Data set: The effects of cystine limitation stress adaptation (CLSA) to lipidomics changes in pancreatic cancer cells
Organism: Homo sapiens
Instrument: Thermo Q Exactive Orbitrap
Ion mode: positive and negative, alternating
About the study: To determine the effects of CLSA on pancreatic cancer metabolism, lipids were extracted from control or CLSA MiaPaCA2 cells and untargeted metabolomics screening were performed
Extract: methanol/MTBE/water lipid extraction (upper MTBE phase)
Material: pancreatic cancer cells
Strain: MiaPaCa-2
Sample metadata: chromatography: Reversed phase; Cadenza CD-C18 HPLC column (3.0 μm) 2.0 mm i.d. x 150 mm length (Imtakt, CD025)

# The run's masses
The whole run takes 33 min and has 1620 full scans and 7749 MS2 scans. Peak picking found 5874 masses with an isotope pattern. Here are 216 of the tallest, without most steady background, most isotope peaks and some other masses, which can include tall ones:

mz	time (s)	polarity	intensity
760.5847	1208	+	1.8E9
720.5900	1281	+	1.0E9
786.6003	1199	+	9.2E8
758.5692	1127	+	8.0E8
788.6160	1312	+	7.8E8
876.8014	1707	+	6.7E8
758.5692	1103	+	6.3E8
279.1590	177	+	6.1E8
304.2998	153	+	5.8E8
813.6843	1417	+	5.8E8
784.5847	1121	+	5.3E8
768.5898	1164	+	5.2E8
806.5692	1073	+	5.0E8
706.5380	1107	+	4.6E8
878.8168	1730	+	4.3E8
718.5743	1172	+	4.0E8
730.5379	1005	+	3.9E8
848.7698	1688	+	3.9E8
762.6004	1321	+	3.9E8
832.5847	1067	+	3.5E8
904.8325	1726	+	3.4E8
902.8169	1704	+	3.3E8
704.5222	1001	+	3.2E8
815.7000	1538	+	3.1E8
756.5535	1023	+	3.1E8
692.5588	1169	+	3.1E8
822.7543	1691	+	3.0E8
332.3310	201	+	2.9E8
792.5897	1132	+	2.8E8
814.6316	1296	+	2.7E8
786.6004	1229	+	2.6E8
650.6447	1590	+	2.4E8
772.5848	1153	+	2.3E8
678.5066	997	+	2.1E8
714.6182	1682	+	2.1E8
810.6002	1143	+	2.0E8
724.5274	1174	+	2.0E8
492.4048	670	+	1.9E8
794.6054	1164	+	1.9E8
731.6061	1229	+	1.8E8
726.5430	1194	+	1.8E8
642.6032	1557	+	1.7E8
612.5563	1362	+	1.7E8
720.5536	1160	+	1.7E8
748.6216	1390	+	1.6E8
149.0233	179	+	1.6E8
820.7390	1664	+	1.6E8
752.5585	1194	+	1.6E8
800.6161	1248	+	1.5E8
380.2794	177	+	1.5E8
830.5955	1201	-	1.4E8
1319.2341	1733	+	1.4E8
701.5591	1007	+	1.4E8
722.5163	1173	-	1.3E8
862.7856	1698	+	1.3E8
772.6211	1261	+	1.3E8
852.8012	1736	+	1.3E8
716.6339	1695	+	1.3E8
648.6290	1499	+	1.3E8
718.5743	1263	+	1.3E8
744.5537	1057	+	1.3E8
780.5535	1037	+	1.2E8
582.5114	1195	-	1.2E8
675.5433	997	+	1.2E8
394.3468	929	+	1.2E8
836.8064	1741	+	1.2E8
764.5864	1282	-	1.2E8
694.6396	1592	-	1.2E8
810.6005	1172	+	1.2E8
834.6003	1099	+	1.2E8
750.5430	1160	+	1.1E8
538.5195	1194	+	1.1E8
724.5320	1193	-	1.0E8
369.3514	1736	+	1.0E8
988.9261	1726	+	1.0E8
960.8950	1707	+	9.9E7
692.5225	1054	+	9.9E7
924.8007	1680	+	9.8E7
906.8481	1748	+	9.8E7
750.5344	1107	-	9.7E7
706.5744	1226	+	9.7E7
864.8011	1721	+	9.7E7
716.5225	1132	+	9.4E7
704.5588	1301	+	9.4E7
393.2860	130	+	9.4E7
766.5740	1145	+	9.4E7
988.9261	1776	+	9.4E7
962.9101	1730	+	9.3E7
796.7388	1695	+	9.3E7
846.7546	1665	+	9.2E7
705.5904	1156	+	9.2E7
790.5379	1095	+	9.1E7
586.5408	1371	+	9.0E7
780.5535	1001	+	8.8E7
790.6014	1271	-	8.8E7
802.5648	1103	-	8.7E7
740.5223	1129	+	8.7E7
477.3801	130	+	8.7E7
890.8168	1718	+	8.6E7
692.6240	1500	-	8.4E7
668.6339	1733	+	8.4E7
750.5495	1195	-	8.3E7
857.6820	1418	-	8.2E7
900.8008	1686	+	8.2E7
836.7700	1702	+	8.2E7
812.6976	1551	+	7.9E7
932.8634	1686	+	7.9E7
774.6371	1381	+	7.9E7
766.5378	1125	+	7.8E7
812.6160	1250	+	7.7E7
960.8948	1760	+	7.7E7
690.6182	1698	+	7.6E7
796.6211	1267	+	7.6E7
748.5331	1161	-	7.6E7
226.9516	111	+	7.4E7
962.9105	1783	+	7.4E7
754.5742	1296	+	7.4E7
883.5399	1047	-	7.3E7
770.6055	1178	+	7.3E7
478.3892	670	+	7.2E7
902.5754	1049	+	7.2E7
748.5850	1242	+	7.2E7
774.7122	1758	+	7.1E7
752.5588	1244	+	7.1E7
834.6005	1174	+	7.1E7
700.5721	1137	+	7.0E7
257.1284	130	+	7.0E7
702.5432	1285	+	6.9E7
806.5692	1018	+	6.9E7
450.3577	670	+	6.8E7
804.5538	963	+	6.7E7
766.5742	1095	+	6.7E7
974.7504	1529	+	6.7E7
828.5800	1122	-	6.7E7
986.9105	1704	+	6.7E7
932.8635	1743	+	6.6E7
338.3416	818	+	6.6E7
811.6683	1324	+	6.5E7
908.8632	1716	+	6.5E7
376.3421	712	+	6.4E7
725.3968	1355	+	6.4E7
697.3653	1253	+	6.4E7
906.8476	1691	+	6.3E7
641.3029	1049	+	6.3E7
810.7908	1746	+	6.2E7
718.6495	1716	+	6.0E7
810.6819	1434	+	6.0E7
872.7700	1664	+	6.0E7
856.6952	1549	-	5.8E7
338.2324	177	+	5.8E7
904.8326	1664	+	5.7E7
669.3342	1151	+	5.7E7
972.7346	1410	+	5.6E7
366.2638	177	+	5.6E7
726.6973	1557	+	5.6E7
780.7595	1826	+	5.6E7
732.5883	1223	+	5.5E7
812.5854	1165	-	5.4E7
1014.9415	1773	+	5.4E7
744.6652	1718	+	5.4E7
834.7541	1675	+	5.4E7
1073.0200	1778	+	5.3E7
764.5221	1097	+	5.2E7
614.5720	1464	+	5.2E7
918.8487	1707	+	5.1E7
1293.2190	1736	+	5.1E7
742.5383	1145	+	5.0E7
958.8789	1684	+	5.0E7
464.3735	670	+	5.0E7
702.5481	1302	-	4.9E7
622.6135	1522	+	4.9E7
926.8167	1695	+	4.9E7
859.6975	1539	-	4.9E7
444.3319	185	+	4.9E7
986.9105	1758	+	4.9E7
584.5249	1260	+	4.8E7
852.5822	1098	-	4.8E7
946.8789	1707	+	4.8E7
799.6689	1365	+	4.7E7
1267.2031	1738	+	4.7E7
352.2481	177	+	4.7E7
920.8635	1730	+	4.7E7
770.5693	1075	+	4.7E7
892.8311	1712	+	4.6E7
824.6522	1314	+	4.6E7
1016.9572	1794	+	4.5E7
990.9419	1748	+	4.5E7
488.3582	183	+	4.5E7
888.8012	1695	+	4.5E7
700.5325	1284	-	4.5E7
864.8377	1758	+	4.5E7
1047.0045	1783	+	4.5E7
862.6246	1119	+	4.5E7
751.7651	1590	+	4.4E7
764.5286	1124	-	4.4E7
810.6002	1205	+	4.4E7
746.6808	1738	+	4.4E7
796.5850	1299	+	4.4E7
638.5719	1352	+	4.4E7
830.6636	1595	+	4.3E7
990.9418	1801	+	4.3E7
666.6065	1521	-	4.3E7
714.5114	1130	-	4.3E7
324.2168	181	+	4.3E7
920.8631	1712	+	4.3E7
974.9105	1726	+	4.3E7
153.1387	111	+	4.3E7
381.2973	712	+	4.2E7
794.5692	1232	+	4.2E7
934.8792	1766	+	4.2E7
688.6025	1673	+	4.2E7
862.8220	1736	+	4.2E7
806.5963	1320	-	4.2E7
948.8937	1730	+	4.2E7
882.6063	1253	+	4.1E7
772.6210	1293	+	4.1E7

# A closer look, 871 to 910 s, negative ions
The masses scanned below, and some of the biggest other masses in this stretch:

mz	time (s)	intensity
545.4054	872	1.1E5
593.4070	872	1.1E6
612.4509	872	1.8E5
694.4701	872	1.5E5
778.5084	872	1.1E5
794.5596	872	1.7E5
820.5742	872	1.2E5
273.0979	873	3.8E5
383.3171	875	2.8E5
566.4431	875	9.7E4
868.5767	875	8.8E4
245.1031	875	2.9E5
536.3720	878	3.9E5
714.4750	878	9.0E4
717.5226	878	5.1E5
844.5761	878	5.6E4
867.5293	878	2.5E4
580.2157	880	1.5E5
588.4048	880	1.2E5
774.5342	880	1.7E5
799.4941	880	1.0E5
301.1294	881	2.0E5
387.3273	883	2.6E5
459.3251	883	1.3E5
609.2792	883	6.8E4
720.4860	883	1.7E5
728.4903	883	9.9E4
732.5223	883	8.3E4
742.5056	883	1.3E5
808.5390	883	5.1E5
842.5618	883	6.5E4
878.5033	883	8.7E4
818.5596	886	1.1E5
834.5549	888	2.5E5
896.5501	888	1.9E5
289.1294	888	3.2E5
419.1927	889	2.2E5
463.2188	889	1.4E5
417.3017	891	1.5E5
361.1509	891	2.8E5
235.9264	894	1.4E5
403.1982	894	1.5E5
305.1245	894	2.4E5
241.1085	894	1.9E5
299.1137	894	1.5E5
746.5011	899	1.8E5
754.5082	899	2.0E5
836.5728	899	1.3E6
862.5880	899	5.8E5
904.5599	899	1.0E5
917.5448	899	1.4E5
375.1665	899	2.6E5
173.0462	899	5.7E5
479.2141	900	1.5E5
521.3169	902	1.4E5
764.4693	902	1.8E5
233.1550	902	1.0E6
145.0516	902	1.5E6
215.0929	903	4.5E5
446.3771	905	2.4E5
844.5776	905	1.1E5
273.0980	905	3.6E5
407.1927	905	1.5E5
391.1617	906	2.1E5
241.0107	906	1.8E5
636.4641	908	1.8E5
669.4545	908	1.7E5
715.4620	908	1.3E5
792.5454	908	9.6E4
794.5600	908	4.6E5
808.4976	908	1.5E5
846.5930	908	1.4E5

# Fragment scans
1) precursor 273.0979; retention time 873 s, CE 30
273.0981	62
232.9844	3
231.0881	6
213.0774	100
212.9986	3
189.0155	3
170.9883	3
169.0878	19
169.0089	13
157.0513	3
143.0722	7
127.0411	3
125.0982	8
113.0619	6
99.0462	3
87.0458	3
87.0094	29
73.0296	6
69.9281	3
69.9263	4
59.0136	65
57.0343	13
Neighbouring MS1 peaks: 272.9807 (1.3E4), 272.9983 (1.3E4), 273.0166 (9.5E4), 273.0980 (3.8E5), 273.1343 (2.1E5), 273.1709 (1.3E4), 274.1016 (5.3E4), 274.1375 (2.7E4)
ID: Ion formula C12H17O7-; adduct and structure open. Confidence 0.99.
Assigned peaks:
- 273.0981: C12H17O7- (precursor)
- 231.0881: C10H15O6- (loss of C2H2O)
- 213.0774: C10H13O5- (loss of C2H4O2)
- 169.0878: C9H13O3-
- 143.0722: C7H11O3-
- 125.0982: C8H13O-
- 87.0094: C3H3O3-
- 73.0296: C3H5O2-
- 59.0136: C2H3O2-
- 57.0343: C3H5O-

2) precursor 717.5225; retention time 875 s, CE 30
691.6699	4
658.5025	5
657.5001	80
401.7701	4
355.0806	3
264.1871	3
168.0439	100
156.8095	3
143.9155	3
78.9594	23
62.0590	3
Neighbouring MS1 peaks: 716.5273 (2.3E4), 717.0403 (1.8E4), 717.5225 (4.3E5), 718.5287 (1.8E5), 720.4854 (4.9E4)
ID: Fragments are those of a sphingomyelin. Mass fits SM 32:2;O2, C37H73N2O6P, as [M+HCOO]-.
Assigned peaks:
- 657.5001: C36H70N2O6P- (loss of C2H4O2)
- 168.0439: C4H11NO4P-
- 78.9594: O3P-

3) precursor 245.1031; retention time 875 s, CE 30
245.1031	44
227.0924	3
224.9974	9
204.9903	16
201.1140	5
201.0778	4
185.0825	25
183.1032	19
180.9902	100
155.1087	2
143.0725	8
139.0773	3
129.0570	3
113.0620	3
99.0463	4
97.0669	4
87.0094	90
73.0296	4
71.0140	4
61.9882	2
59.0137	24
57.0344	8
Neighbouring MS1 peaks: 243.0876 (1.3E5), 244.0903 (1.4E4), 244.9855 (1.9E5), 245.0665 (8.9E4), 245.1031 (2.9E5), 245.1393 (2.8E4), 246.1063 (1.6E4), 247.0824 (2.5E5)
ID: Ion formula C11H17O6-; adduct and structure open. Confidence 1.00. The spectrum may be mixed.
Assigned peaks:
- 245.1031: C11H17O6- (precursor)
- 201.1140: C10H17O4- (loss of CO2)
- 185.0825: C9H13O4- (loss of C2H4O2)
- 183.1032: C10H15O3- (loss of CH2O3)
- 97.0669: C6H9O-
- 87.0094: C3H3O3-
- 59.0137: C2H3O2-
- 57.0344: C3H5O-

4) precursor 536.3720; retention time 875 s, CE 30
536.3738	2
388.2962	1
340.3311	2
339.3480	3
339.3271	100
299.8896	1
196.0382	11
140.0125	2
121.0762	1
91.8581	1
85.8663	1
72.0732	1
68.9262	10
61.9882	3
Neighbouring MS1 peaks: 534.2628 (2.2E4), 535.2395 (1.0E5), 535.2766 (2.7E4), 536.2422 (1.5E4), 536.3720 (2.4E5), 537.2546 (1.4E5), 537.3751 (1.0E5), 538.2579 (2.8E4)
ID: Lipid: LPE 22:0 (C27H56NO7P, [M-H]-).
Assigned peaks:
- 536.3738: C27H55NO7P- (precursor)
- 339.3271: C22H43O2-
- 196.0382: C5H11NO5P-

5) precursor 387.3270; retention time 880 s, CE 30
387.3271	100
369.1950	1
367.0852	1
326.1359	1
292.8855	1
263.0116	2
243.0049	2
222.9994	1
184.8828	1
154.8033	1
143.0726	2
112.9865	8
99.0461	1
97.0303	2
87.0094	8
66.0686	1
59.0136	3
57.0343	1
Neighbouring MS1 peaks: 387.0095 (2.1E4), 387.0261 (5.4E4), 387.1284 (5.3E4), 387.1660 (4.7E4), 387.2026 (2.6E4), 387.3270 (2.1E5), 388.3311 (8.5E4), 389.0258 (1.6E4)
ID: Fragments with one fitting formula: 97.0303 C5H5O2-, 87.0094 C3H3O3-, 59.0136 C2H3O2-, 57.0343 C3H5O-. No formula scored well. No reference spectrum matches.

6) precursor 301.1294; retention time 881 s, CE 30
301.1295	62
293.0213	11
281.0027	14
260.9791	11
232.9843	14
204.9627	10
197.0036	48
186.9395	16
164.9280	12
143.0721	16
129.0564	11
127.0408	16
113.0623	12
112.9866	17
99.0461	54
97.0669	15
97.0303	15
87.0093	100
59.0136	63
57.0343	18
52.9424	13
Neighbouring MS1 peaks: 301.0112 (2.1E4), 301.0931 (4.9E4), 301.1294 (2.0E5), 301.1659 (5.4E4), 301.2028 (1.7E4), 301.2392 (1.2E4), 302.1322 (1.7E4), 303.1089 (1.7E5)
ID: Best ion formula, uncertain: C14H21O7-. This spectrum alone may not be enough to confirm it. Confidence 0.84.
Assigned peaks:
- 301.1295: C14H21O7- (precursor)
- 143.0721: C7H11O3-
- 129.0564: C6H9O3-
- 127.0408: C6H7O3-
- 99.0461: C5H7O2-
- 97.0669: C6H9O-
- 97.0303: C5H5O2-
- 87.0093: C3H3O3-
- 59.0136: C2H3O2-
- 57.0343: C3H5O-

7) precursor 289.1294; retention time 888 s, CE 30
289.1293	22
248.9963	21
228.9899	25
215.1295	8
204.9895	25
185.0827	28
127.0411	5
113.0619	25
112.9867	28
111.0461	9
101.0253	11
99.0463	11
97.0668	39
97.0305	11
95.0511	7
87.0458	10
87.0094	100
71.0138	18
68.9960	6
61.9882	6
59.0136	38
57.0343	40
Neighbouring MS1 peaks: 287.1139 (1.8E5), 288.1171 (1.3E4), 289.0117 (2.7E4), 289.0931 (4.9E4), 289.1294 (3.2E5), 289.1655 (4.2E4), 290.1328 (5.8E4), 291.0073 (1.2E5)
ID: Best ion formula, uncertain: C13H21O7-. Confidence 0.72.
Assigned peaks:
- 289.1293: C13H21O7- (precursor)
- 215.1295: C11H19O4- (loss of C2H2O3)
- 185.0827: C9H13O4-
- 127.0411: C6H7O3-
- 113.0619: C6H9O2-
- 111.0461: C6H7O2-
- 101.0253: C4H5O3-
- 97.0668: C6H9O-
- 97.0305: C5H5O2-
- 95.0511: C6H7O-
- 87.0458: C4H7O2-
- 87.0094: C3H3O3-
- 71.0138: C3H3O2-
- 59.0136: C2H3O2-
- 57.0343: C3H5O-

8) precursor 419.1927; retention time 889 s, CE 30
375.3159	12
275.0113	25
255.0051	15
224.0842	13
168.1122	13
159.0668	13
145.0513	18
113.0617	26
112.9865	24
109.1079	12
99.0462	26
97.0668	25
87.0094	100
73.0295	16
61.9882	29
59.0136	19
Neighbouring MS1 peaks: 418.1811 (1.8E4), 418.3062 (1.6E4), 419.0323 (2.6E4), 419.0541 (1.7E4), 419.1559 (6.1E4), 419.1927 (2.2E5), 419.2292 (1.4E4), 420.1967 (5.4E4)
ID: Likely magnesium adduct ion: MgC18H34NO6Cl-. Confidence 0.55.

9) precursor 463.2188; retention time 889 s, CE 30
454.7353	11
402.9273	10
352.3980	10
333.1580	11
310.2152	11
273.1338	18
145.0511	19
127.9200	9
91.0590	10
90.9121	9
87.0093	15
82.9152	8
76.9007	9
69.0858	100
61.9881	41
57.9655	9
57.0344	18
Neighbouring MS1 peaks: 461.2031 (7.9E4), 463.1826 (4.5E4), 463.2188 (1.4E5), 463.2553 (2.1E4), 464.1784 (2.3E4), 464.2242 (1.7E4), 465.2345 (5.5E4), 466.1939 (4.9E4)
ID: Fragments with one fitting formula: 87.0093 C3H3O3-, 57.0344 C3H5O-. No formula scored well. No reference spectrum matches.

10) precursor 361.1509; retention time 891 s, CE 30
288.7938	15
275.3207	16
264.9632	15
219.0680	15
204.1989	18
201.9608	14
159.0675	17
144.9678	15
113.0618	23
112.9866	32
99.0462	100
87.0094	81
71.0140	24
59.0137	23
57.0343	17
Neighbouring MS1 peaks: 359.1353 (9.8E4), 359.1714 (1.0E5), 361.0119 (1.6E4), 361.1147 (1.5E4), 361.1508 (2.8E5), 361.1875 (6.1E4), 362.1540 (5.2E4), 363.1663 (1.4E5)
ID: Fragments with one fitting formula: 87.0094 C3H3O3-, 71.0140 C3H3O2-, 59.0137 C2H3O2-, 57.0343 C3H5O-. No formula scored well. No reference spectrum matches.

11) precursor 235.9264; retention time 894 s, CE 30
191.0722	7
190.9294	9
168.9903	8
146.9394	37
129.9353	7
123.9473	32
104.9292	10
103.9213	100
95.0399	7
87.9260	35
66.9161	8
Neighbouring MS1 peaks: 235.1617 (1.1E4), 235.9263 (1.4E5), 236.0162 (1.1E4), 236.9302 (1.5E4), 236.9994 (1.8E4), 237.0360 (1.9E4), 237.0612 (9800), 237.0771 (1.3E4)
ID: Likely inorganic or metal-containing ion. Confidence 0.80.

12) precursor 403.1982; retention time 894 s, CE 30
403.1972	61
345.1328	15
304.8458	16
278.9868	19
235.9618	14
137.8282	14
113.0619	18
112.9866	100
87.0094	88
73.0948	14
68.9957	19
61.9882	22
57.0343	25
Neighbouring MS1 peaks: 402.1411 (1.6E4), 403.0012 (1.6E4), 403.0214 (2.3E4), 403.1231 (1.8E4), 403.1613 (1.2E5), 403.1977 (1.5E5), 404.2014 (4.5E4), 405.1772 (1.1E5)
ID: Fragments with one fitting formula: 87.0094 C3H3O3-, 57.0343 C3H5O-. No formula scored well. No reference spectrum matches. The spectrum may be mixed.

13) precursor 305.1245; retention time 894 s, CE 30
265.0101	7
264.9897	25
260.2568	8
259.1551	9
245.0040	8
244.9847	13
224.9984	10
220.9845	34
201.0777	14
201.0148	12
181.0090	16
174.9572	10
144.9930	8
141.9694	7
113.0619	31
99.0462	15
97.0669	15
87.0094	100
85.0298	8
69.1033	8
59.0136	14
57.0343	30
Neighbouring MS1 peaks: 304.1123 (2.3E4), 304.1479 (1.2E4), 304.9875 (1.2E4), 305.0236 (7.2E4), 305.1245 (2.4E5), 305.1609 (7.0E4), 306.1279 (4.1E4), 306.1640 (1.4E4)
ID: Best ion formula, uncertain: C13H21O8-. Another ion of the same compound would help confirm this. Confidence 0.78.
Assigned peaks:
- 201.0777: C9H13O5-
- 113.0619: C6H9O2-
- 99.0462: C5H7O2-
- 97.0669: C6H9O-
- 87.0094: C3H3O3-
- 85.0298: C4H5O2-
- 59.0136: C2H3O2-
- 57.0343: C3H5O-

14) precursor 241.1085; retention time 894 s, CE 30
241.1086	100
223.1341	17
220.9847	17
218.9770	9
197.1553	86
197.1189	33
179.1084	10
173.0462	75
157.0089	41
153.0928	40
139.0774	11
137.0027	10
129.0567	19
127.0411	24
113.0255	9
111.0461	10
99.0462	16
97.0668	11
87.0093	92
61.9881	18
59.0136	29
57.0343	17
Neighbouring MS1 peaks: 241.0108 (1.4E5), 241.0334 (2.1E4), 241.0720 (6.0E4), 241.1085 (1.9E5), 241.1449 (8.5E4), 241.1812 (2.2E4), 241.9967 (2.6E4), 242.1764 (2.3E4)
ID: Best ion formula, uncertain: C12H17O5-. Another ion of the same compound would help confirm this. Confidence 0.74. The spectrum may be mixed.
Assigned peaks:
- 241.1086: C12H17O5- (precursor)
- 197.1189: C11H17O3- (loss of CO2)
- 179.1084: C11H15O2- (loss of CH2O3)
- 173.0462: C7H9O5- (loss of C5H8)
- 153.0928: C9H13O2- (loss of C3H4O3)
- 139.0774: C8H11O2-
- 129.0567: C6H9O3-
- 127.0411: C6H7O3-
- 113.0255: C5H5O3-
- 111.0461: C6H7O2-
- 99.0462: C5H7O2-
- 97.0668: C6H9O-
- 87.0093: C3H3O3-
- 59.0136: C2H3O2-
- 57.0343: C3H5O-

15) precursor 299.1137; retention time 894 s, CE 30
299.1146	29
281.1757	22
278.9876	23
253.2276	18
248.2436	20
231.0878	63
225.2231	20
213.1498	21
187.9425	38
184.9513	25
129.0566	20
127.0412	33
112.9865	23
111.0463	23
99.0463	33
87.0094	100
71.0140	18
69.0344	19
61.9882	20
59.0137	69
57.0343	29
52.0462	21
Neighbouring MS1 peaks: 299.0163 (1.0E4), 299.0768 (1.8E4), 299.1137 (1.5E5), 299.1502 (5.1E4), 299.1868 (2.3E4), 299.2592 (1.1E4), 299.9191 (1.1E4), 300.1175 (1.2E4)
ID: Best ion formula, uncertain: C14H19O7-.

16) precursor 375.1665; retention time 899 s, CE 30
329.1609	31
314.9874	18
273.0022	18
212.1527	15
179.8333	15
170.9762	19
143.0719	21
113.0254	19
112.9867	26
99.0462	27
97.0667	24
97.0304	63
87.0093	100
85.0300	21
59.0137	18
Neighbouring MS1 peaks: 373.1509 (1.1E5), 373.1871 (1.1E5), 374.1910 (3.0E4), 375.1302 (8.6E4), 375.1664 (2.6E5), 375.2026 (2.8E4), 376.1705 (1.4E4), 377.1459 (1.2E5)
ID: Best ion formula, uncertain: C17H27O9-. Confidence 0.81.
Assigned peaks:
- 329.1609: C16H25O7- (loss of CH2O2)
- 143.0719: C7H11O3-
- 113.0254: C5H5O3-
- 99.0462: C5H7O2-
- 97.0667: C6H9O-
- 97.0304: C5H5O2-
- 87.0093: C3H3O3-
- 85.0300: C4H5O2-
- 59.0137: C2H3O2-

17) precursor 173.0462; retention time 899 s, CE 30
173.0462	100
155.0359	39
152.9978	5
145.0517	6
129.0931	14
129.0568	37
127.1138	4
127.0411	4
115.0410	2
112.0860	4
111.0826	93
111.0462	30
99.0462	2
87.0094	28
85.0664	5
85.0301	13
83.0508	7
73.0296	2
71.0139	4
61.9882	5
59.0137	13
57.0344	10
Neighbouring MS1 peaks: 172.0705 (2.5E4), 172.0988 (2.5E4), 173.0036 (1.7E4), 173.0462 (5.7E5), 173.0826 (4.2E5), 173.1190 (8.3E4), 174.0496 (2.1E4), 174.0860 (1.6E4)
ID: Ion formula C7H9O5-; adduct and structure open. Confidence 0.91.
Assigned peaks:
- 173.0462: C7H9O5- (precursor)
- 155.0359: C7H7O4- (loss of H2O)
- 145.0517: C6H9O4- (loss of CO)
- 129.0568: C6H9O3- (loss of CO2)
- 127.0411: C6H7O3- (loss of CH2O2)
- 111.0462: C6H7O2- (loss of CH2O3)
- 87.0094: C3H3O3- (loss of C4H6O2)
- 85.0664: C5H9O- (loss of C2O4)
- 85.0301: C4H5O2- (loss of C3H4O3)
- 83.0508: C5H7O- (loss of C2H2O4)
- 71.0139: C3H3O2-
- 59.0137: C2H3O2-
- 57.0344: C3H5O-

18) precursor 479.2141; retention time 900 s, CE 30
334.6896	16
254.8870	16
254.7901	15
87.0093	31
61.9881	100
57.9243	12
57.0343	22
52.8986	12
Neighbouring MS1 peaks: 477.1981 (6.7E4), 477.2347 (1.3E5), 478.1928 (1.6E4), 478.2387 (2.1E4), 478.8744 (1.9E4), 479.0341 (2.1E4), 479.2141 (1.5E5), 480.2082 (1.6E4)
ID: Fragments with one fitting formula: 87.0093 C3H3O3-, 57.0343 C3H5O-. No formula scored well. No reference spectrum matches.

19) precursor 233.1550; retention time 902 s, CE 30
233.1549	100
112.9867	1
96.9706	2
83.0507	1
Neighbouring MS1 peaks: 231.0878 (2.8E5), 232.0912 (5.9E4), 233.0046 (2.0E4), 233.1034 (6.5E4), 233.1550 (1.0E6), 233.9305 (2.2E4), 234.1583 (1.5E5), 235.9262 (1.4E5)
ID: Ion formula C15H21O2-; adduct and structure open. A better scan would help confirm this.

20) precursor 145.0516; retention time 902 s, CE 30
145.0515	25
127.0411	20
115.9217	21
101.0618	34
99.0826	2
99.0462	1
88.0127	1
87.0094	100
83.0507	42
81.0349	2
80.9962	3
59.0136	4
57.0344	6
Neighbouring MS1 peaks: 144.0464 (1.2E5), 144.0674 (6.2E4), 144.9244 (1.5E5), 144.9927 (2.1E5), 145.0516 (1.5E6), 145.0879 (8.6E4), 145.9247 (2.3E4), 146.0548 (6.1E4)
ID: Best ion formula, uncertain: C6H9O4-. Confidence 0.90.
Assigned peaks:
- 145.0515: C6H9O4- (precursor)
- 127.0411: C6H7O3- (loss of H2O)
- 101.0618: C5H9O2- (loss of CO2)
- 87.0094: C3H3O3- (loss of C3H6O)
- 83.0507: C5H7O- (loss of CH2O3)
- 57.0344: C3H5O- (loss of C3H4O3)

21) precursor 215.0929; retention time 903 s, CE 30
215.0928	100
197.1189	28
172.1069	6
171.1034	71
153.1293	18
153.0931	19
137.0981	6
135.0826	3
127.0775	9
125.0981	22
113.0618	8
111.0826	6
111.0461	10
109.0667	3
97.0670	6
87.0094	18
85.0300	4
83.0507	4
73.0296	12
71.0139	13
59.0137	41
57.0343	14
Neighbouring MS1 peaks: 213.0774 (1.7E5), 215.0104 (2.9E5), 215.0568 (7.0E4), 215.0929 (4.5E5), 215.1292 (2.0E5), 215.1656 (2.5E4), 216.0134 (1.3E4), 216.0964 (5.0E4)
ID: Best ion formula, uncertain: C10H15O5-. Confidence 0.84. The spectrum may be mixed.
Assigned peaks:
- 215.0928: C10H15O5- (precursor)
- 171.1034: C9H15O3- (loss of CO2)
- 153.0931: C9H13O2- (loss of CH2O3)
- 137.0981: C9H13O- (loss of CH2O4)
- 135.0826: C9H11O- (loss of CH4O4)
- 125.0981: C8H13O- (loss of C2H2O4)
- 113.0618: C6H9O2-
- 111.0461: C6H7O2-
- 109.0667: C7H9O-
- 87.0094: C3H3O3-
- 85.0300: C4H5O2-
- 83.0507: C5H7O-
- 73.0296: C3H5O2-
- 71.0139: C3H3O2-
- 59.0137: C2H3O2-
- 57.0343: C3H5O-

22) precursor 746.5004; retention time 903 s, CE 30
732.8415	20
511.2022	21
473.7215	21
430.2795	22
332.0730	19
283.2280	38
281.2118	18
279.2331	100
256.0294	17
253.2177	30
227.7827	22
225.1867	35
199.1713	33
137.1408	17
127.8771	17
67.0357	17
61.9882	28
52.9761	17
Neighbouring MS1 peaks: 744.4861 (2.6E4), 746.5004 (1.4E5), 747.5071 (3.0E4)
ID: Formula candidates: C46H68NO7- 0.53; C39H73NO10P- 0.18. If C46H68NO7-: assigned ions: 430.2795 C22H40NO7-, 283.2280 C17H31O3-, 281.2118 C17H29O3-, 279.2331 C18H31O2-, 253.2177 C16H29O2-, 225.1867 C14H25O2-, 199.1713 C12H23O2-. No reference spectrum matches.

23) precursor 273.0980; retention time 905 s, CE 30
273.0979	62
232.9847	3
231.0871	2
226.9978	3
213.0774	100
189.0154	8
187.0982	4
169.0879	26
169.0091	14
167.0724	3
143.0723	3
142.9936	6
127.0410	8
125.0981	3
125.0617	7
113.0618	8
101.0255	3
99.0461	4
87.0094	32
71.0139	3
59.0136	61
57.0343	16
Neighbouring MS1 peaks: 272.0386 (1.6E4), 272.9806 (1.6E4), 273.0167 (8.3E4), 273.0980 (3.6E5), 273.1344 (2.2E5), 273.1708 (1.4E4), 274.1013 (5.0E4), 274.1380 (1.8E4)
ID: Ion formula C12H17O7-; adduct and structure open. Confidence 0.99.
Assigned peaks:
- 273.0979: C12H17O7- (precursor)
- 213.0774: C10H13O5- (loss of C2H4O2)
- 169.0879: C9H13O3-
- 127.0410: C6H7O3-
- 125.0617: C7H9O2-
- 113.0618: C6H9O2-
- 87.0094: C3H3O3-
- 59.0136: C2H3O2-
- 57.0343: C3H5O-

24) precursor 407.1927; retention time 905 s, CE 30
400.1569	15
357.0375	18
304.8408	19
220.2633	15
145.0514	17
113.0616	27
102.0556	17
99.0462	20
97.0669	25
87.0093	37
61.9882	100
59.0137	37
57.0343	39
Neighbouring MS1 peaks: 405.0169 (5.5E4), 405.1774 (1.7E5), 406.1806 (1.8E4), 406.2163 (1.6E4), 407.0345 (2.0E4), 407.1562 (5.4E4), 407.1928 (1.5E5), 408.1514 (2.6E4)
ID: Fragments with one fitting formula: 113.0616 C6H9O2-, 102.0556 C4H8NO2-, 87.0093 C3H3O3-, 59.0137 C2H3O2-, 57.0343 C3H5O-. No formula scored well. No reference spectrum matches.

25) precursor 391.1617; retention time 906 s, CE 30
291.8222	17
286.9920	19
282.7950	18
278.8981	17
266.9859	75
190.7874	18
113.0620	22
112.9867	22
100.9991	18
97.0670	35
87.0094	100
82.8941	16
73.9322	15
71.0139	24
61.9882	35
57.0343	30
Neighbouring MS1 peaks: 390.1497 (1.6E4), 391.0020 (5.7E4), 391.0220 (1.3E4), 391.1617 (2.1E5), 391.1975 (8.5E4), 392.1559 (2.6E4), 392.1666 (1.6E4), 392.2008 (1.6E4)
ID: Fragments with one fitting formula: 87.0094 C3H3O3-, 71.0139 C3H3O2-, 57.0343 C3H5O-. No formula scored well. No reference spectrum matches.

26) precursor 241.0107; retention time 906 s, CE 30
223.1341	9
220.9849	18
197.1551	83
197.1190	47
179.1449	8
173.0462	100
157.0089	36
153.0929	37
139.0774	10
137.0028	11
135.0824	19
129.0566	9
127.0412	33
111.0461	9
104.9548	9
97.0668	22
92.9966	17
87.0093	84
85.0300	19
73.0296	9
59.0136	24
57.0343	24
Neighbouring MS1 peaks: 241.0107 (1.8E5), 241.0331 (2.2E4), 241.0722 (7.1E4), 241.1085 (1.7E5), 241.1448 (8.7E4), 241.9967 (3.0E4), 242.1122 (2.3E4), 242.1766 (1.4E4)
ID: Fragments with one fitting formula: 87.0093 C3H3O3-, 85.0300 C4H5O2-, 73.0296 C3H5O2-, 59.0136 C2H3O2-, 57.0343 C3H5O-. No formula scored well. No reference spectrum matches. The spectrum may be mixed.

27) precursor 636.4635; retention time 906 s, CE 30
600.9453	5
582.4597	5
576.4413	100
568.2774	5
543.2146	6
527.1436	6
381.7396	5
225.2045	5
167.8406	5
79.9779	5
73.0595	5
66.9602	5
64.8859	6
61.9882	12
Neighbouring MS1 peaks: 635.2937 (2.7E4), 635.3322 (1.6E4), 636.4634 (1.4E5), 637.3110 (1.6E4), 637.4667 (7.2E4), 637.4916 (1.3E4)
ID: Best ion formula, uncertain: C40H62NO5-. Confidence 0.69.
Assigned peaks:
- 576.4413: C38H58NO3- (loss of C2H4O2)

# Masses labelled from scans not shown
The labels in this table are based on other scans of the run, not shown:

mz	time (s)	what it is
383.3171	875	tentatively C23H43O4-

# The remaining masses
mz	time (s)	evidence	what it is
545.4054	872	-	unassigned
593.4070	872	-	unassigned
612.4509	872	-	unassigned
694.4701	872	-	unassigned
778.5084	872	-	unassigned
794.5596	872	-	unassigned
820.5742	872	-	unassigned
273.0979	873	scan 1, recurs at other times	C12H17O7- (perhaps background, or a peak's tail)
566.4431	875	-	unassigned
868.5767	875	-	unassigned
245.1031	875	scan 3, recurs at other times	C11H17O6- (the spectrum may be mixed) (perhaps background, or a peak's tail)
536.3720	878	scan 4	LPE 22:0, C27H56NO7P [M-H]-
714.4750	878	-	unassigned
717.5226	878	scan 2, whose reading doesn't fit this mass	unassigned
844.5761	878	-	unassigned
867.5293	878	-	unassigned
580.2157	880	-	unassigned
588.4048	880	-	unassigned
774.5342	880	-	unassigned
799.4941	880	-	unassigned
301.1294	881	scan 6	tentatively C14H21O7-
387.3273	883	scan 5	unassigned
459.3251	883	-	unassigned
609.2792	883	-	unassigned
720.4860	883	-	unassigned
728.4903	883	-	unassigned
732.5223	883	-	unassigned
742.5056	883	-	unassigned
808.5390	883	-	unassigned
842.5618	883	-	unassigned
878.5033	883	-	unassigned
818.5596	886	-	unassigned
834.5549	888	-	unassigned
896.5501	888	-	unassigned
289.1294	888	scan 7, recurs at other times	tentatively C13H21O7- (perhaps background, or a peak's tail)
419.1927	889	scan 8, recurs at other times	probably a magnesium adduct ion (perhaps background, or a peak's tail)
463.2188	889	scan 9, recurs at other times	unassigned (perhaps background, or a peak's tail)
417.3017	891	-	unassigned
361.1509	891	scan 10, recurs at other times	unassigned (perhaps background, or a peak's tail)
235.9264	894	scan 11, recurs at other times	probably an inorganic or metal-containing ion (perhaps background, or a peak's tail)
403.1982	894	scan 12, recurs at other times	unassigned (perhaps background, or a peak's tail)
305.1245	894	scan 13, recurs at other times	tentatively C13H21O8- (perhaps background, or a peak's tail)
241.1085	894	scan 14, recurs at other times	tentatively C12H17O5- (the spectrum may be mixed) (perhaps background, or a peak's tail)
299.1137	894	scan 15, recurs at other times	tentatively C14H19O7- (perhaps background, or a peak's tail)
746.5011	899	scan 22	unassigned
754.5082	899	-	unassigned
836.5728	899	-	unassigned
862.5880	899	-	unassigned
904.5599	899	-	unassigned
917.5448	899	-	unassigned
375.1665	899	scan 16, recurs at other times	tentatively C17H27O9- (perhaps background, or a peak's tail)
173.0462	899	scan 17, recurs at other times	C7H9O5- (perhaps background, or a peak's tail)
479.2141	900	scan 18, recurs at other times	unassigned (perhaps background, or a peak's tail)
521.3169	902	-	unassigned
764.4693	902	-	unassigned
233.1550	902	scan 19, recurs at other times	probably C15H21O2- (perhaps background, or a peak's tail)
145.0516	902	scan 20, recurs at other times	tentatively C6H9O4- (perhaps background, or a peak's tail)
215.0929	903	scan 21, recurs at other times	tentatively C10H15O5- (the spectrum may be mixed) (perhaps background, or a peak's tail)
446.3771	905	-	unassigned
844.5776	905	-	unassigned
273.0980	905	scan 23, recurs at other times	C12H17O7- (perhaps background, or a peak's tail)
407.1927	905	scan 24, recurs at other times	unassigned (perhaps background, or a peak's tail)
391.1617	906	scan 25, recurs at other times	unassigned (perhaps background, or a peak's tail)
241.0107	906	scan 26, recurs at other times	unassigned (perhaps background, or a peak's tail)
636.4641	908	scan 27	tentatively C40H62NO5-
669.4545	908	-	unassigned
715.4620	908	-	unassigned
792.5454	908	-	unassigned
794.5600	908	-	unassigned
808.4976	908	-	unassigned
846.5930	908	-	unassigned